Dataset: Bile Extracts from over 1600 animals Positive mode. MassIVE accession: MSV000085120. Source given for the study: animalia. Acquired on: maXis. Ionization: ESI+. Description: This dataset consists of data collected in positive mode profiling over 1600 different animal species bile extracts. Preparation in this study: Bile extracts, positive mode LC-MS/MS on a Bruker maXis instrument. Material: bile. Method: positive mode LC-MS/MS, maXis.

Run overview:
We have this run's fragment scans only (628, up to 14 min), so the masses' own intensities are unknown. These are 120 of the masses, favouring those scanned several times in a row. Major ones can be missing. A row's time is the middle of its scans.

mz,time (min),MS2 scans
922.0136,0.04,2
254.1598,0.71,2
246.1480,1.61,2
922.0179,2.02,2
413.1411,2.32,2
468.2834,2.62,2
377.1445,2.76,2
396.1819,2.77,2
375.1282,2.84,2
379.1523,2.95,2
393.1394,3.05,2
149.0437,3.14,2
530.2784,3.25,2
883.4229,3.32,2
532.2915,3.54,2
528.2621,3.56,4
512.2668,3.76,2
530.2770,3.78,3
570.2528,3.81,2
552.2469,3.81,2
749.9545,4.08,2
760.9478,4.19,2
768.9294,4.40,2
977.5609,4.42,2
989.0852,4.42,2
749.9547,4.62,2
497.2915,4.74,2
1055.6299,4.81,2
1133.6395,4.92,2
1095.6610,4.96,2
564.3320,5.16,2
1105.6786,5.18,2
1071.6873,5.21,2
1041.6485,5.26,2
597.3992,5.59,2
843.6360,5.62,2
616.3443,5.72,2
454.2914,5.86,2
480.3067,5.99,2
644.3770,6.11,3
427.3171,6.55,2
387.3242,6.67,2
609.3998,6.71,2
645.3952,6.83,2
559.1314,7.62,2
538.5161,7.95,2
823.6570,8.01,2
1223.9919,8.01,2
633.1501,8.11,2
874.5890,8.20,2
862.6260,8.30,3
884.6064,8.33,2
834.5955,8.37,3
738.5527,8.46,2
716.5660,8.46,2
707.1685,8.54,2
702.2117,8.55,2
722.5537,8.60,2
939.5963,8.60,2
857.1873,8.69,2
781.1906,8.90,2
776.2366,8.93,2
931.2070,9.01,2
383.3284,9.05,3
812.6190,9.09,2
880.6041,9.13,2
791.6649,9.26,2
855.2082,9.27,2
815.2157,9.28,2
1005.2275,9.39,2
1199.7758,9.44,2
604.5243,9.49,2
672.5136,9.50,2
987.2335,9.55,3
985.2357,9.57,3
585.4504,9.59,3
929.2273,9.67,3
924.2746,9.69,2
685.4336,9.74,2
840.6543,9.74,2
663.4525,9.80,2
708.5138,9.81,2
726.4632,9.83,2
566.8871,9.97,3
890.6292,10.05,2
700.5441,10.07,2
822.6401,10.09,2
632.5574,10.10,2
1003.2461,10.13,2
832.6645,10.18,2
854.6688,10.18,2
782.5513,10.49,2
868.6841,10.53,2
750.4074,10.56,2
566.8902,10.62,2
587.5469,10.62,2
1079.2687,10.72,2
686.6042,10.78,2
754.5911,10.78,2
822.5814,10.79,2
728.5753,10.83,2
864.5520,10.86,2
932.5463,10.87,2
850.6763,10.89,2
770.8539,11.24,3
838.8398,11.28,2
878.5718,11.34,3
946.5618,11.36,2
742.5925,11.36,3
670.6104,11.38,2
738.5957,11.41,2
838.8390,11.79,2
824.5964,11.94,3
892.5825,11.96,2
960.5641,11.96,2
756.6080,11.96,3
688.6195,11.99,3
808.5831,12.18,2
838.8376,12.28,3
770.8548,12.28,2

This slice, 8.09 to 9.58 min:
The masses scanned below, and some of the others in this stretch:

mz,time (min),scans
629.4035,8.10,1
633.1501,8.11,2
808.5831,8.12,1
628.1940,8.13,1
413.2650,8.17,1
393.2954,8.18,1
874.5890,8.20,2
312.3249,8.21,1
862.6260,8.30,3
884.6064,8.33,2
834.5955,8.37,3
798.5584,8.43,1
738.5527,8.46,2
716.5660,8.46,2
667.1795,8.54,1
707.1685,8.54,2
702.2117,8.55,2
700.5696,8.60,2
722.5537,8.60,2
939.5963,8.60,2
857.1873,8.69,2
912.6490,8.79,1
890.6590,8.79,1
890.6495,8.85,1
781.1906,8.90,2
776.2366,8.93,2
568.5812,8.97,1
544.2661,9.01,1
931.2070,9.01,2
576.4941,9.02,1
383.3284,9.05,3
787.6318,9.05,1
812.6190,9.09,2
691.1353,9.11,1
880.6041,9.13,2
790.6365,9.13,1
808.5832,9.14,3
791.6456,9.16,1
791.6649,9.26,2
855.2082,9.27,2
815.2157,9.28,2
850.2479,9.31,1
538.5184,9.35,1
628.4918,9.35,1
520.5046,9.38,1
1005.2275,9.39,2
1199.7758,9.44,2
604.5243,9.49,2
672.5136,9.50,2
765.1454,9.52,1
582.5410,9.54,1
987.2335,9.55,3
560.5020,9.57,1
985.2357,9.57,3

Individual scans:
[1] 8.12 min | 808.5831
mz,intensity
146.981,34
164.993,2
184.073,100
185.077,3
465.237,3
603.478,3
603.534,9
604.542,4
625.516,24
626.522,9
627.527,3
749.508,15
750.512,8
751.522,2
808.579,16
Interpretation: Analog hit: PC 36:1 | [M+Na]+ | delta -2.0157 | -H2. (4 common, 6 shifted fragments) Formula C44H84NO8P, [M+Na]+. The link is tentative.
Peak formulas, by exact mass: m/z 808.579 C44H84NNaO8P+ precursor; m/z 751.522 C41H77NaO8P+; m/z 749.508 C41H75NaO8P+; m/z 146.981 C2H5NaO4P+

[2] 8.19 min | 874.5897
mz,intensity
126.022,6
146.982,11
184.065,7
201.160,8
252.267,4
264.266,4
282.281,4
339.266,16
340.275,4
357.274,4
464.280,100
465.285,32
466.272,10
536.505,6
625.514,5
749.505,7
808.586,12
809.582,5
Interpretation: Ion C50H84NO9S+, likely [M+H]+ of C50H83NO9S; structure open. This scan alone may not settle the call. Confidence 0.75.
Ranked candidates for C50H83NO9S [M+H]+: CC(CCC(=O)OC1CCC2(C)C(CCC3C2CC(O)C2(C)C(C(C)CCC(=O)NCCS(=O)(=O)O)CCC32)C1)C1CCC2C3C(O)CC4CC(O)CCC4(C)C3CCC12C: 0.15; CC(CCC(=O)OC1CCC2(C)C(C1)CC(O)C1C2CCC2(C)C(C(C)CCC(=O)NCCS(=O)(=O)O)CCC12)C1CCC2C3C(O)CC4CC(O)CCC4(C)C3CCC12C: 0.11; CC(CCC(=O)OC1CCC2(C)C(CCC3C2CC(O)C2(C)C(C(C)CCC(=O)NCCS(=O)(=O)O)CCC32)C1)C1CCC2C3CCC4CC(O)CCC4(C)C3CC(O)C12C (in silico): 0.03; other: 0.71
Peak formulas, by exact mass: m/z 625.514 C41H69O4+; m/z 536.505 C34H66NO3+; m/z 339.266 C24H35O+; m/z 264.266 C18H34N+; m/z 126.022 C2H8NO3S+

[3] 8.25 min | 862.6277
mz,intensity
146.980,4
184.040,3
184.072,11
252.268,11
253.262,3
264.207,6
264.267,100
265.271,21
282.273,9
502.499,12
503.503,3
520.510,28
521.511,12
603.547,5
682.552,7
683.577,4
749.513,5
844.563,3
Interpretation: C46H87NO13, [M+H]+: Hex2Cer 18:1;O2/16:0 or an isomer (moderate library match). Double-bond positions are not determined. Belongs to dihexosylceramide.
Peak formulas, by exact mass: m/z 520.510 C34H66NO2+; m/z 502.499 C34H64NO+; m/z 264.267 C18H34N+; m/z 252.268 C17H34N+

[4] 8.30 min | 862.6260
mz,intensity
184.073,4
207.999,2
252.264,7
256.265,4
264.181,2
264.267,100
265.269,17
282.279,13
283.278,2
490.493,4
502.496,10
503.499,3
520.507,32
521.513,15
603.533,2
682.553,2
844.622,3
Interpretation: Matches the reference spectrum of Hex2Cer 18:1;O2/16:0: C46H87NO13, ion [M+H]+. (dihexosylceramide).
Peak formulas, by exact mass: m/z 520.507 C34H66NO2+; m/z 502.496 C34H64NO+; m/z 282.279 C18H36NO+; m/z 264.267 C18H34N+

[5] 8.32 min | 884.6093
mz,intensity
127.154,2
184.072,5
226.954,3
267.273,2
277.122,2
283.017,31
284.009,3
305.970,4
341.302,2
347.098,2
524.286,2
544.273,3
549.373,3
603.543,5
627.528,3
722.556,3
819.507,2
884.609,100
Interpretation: Comes out with scan 4, and together they fit one molecule, C46H87NO13, as [M+H]+ there and [M+Na]+ here. Probably Hex2Cer 34:1;O2, C46H87NO13, as [M+Na]+. This ion alone may not settle the call. Confidence 0.71.
Peak formulas, by exact mass: m/z 884.609 C46H87NNaO13+ precursor; m/z 627.528 C39H72NaO4+; m/z 549.373 C30H54NaO7+; m/z 544.273 C24H43NNaO11+; m/z 341.302 C21H41O3+; m/z 277.122 C19H17O2+

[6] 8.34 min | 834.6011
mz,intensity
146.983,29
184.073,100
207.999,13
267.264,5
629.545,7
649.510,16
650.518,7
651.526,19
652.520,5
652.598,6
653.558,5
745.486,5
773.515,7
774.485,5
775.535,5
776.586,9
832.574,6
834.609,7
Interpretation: Ion C48H85NO8P+, likely [M+H]+ of C48H84NO8P; structure open. Confidence 0.93. Class: Glycerophospholipids.
Peak formulas, by exact mass: m/z 652.598 C44H78NO2+; m/z 649.510 C36H74O7P+; m/z 629.545 C41H73O4+; m/z 207.999 C5H7NO6P+; m/z 184.073 C5H15NO4P+; m/z 146.983 C4H4O4P+

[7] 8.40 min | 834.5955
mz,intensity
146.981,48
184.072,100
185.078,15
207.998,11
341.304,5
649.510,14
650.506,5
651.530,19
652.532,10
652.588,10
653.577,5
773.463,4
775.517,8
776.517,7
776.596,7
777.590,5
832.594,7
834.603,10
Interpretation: Ion C48H85NO8P+, likely [M+H]+ of C48H84NO8P; structure open. Confidence 0.87. Class: Glycerophospholipids.
Peak formulas, by exact mass: m/z 834.603 C48H85NO8P+ precursor; m/z 776.517 C44H75NO8P+; m/z 650.506 C35H73NO7P+; m/z 649.510 C36H74O7P+; m/z 341.304 C21H41O3+; m/z 184.072 C5H15NO4P+

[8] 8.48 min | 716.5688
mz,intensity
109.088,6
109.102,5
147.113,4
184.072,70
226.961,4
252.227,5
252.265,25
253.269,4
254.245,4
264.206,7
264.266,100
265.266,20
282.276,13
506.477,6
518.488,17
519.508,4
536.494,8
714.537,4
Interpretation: By mass alone: 109.102 C8H13+. Tentative formulas, best first: C42H80NNaO4P+, score 0.12.

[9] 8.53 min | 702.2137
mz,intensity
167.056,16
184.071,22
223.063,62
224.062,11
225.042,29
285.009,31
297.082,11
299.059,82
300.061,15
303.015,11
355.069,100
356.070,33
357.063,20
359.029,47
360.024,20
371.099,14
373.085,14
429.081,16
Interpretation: Likely siloxane background ion. Confidence 0.95.

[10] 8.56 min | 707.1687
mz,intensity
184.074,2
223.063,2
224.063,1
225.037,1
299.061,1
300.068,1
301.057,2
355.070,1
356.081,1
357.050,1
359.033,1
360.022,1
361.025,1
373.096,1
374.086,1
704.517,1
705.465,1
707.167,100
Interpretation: Likely siloxane background ion. This scan alone may not settle the call. Confidence 0.93.

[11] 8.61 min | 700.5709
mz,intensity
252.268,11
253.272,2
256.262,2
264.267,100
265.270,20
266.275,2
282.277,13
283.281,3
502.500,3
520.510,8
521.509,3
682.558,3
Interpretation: hexosylceramide; HexCer 18:1;O2/16:0; C40H77NO8; [M+H]+. Double-bond positions are not determined.
Peak formulas, by exact mass: m/z 520.510 C34H66NO2+; m/z 282.277 C18H36NO+; m/z 264.267 C18H34N+; m/z 252.268 C17H34N+

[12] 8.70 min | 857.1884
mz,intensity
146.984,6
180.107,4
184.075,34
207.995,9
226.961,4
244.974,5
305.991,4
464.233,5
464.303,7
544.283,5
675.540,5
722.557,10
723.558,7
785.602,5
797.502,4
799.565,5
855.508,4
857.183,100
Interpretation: Likely siloxane background ion. This scan alone may not settle the call. Confidence 0.93.

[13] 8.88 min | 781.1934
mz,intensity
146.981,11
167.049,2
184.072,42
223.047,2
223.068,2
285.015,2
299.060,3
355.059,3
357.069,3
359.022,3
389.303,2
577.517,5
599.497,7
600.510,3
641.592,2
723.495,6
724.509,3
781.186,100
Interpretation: Likely siloxane background ion. This scan alone may not settle the call. Confidence 0.93.

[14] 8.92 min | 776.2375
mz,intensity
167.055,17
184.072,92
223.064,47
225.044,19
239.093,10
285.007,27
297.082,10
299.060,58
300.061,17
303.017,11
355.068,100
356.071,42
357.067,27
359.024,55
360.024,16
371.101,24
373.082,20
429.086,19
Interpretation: Likely siloxane background ion. Confidence 0.95.

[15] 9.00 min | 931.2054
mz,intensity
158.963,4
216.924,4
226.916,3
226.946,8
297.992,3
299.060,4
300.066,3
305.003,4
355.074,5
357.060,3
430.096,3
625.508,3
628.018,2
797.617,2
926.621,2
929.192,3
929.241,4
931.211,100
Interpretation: Likely siloxane background ion. This scan alone may not settle the call. Confidence 0.93.

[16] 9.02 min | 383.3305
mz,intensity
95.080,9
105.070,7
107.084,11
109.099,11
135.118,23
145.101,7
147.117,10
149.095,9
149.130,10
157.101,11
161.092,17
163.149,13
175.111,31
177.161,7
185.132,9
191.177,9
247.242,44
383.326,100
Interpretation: Tentatively CC(C)CCCC(C)C1CCC2C3=CC=C4CC(=O)CCC4(C)C3CCC21C (C27H42O, [M+H]+). Confidence 0.63. Class: Steroids and steroid derivatives.
Ranked candidates for C27H42O [M+H]+: CC(C)CCCC(C)C1CCC2C3=CC=C4CC(=O)CCC4(C)C3CCC21C: 0.63; 3,5-cholestadien-7-one, CC(C)CCCC(C)C1CCC2C3C(=O)C=C4C=CCCC4(C)C3CCC12C: 0.10; other: 0.27
Peak formulas, by exact mass: m/z 383.326 C27H43O+ precursor; m/z 247.242 C18H31+; m/z 191.177 C14H23+; m/z 185.132 C14H17+; m/z 175.111 C12H15O+; m/z 157.101 C12H13+; m/z 149.095 C10H13O+; m/z 147.117 C11H15+; m/z 145.101 C11H13+; m/z 107.084 C8H11+; m/z 105.070 C8H9+

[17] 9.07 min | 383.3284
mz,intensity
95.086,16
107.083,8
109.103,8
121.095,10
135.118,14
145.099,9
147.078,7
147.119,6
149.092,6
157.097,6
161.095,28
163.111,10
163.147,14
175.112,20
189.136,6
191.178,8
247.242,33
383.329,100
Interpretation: Tentatively CC(C)CCCC(C)C1CCC2C3=CC=C4CC(=O)CCC4(C)C3CCC21C (C27H42O, [M+H]+). Confidence 0.63. Class: Steroids and steroid derivatives.
Ranked candidates for C27H42O [M+H]+: CC(C)CCCC(C)C1CCC2C3=CC=C4CC(=O)CCC4(C)C3CCC21C: 0.63; 3,5-cholestadien-7-one, CC(C)CCCC(C)C1CCC2C3C(=O)C=C4C=CCCC4(C)C3CCC12C: 0.10; other: 0.27
Peak formulas, by exact mass: m/z 383.329 C27H43O+ precursor; m/z 247.242 C18H31+; m/z 191.178 C14H23+; m/z 175.112 C12H15O+; m/z 163.147 C12H19+; m/z 163.111 C11H15O+; m/z 161.095 C11H13O+; m/z 145.099 C11H13+; m/z 95.086 C7H11+

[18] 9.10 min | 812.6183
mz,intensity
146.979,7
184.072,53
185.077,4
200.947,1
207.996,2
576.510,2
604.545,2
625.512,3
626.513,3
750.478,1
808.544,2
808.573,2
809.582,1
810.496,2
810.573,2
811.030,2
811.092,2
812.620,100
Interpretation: The ion is C46H87NO8P+. Confidence 0.99. Class: Glycerophospholipids.
Peak formulas, by exact mass: m/z 812.620 C46H87NO8P+ precursor; m/z 626.513 C33H73NO7P+; m/z 625.512 C34H74O7P+; m/z 184.072 C5H15NO4P+

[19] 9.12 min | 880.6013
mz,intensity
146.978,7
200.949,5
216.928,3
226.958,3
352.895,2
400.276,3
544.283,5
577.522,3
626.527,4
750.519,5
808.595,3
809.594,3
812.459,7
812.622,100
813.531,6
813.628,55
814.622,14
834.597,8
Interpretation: Ion formula probably C47H88NNaO10P+. This ion alone may not settle the call.

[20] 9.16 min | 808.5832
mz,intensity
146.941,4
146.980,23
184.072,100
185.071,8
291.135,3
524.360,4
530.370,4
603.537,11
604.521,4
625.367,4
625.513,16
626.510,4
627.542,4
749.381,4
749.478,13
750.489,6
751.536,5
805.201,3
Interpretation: Ion formula probably C44H84NNaO8P+. This scan alone may not settle the call. Confidence 0.71.
Peak formulas, by exact mass: m/z 146.980 C2H5NaO4P+

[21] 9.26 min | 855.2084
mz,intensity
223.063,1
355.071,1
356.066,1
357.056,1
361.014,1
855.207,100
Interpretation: Ion formula probably C42H40NaO18+. This scan alone may not settle the call. Confidence 0.74.

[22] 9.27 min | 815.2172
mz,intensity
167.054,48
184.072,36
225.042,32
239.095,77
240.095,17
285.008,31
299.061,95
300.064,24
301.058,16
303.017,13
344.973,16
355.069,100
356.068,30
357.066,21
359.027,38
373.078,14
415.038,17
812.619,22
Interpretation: Likely siloxane background ion. Confidence 0.95.

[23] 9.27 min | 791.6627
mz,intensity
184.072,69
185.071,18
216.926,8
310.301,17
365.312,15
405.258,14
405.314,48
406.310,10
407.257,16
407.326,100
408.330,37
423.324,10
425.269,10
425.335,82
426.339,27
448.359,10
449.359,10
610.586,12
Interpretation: Ion formula probably C44H92N2O7P+. Confidence 0.63.
Peak formulas, by exact mass: m/z 406.310 C28H40NO+; m/z 365.312 C22H41N2O2+; m/z 184.072 C5H15NO4P+

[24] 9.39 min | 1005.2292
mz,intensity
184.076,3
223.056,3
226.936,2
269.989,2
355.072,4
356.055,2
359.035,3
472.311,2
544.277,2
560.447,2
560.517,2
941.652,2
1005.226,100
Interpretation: Likely siloxane background ion. This scan alone may not settle the call. Confidence 0.93.

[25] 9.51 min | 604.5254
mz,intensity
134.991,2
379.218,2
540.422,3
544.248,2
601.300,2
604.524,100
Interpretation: The ion is C36H71NNaO4+. This ion alone may not settle the call.

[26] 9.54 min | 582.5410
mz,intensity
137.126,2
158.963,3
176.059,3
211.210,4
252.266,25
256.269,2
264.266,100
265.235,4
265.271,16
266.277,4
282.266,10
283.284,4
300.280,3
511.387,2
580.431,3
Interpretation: Tentatively the lipid Cer 36:1;O3 (C36H71NO4, [M+H]+). Confidence 0.53.
Peak formulas, by exact mass: m/z 264.266 C18H34N+; m/z 252.266 C17H34N+

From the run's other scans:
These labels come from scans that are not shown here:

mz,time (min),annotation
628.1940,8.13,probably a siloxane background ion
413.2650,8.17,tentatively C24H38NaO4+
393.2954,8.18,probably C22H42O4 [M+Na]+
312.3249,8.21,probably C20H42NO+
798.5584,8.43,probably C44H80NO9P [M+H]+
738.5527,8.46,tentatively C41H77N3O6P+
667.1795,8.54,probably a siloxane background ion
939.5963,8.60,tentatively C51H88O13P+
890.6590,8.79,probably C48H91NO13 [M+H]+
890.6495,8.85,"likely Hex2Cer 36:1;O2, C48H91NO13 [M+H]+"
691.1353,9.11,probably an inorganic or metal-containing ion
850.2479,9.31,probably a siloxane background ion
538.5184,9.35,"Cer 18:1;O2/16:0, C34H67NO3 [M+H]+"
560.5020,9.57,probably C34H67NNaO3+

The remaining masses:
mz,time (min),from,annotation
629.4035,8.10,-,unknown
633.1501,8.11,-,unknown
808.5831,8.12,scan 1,probably C44H84NO8P [M+Na]+
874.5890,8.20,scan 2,probably C50H83NO9S [M+H]+
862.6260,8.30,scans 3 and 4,"putatively Hex2Cer 18:1;O2/16:0, C46H87NO13 [M+H]+"
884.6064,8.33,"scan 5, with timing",probably [M+Na]+ of the molecule that gives 862.6260 (putatively Hex2Cer 18:1;O2/16:0)
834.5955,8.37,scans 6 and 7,probably C48H84NO8P [M+H]+
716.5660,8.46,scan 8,unknown
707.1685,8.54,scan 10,probably a siloxane background ion
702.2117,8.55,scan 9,probably a siloxane background ion
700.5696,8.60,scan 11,"HexCer 18:1;O2/16:0, C40H77NO8 [M+H]+"
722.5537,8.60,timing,probably [M+Na]+ of the molecule that gives 700.5696 (HexCer 18:1;O2/16:0)
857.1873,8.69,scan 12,probably a siloxane background ion
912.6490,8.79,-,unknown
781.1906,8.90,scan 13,probably a siloxane background ion
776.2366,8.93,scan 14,probably a siloxane background ion
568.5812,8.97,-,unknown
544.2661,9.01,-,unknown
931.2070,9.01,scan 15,probably a siloxane background ion
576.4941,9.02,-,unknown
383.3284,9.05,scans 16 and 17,"tentatively CC(C)CCCC(C)C1CCC2C3=CC=C4CC(=O)CCC4(C)C3CCC21C, C27H42O [M+H]+"
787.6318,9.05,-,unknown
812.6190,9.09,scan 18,C46H87NO8P+
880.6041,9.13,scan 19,tentatively C47H88NNaO10P+
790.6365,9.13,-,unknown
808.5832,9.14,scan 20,tentatively C44H84NNaO8P+
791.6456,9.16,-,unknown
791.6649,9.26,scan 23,tentatively C44H92N2O7P+
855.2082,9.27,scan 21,tentatively C42H40NaO18+
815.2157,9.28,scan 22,probably a siloxane background ion
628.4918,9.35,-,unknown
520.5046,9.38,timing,probably [M+H-H2O]+ of the molecule that gives 538.5184 (Cer 18:1;O2/16:0)
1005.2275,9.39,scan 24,probably a siloxane background ion
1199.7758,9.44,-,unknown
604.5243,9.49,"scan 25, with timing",probably [M+Na]+ of the molecule that gives 582.5410 (tentatively Cer 36:1;O3)
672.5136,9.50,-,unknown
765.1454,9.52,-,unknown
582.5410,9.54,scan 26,"tentatively Cer 36:1;O3, C36H71NO4 [M+H]+"
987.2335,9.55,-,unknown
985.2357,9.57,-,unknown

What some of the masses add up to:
- At 8.30 min, 2 masses probably come from one molecule, putatively Hex2Cer 18:1;O2/16:0 (C46H87NO13): 862.6260 [M+H]+ and 884.6064 [M+Na]+.
- At 8.60 min, 2 masses probably come from one molecule, HexCer 18:1;O2/16:0 (C40H77NO8): 700.5696 [M+H]+ and 722.5537 [M+Na]+.
- At 9.35 min, 2 masses probably come from one molecule, Cer 18:1;O2/16:0 (C34H67NO3): 538.5184 [M+H]+ and 520.5046 [M+H-H2O]+.
- At 9.54 min, 2 masses probably come from one molecule, tentatively Cer 36:1;O3 (C36H71NO4): 582.5410 [M+H]+ and 604.5243 [M+Na]+.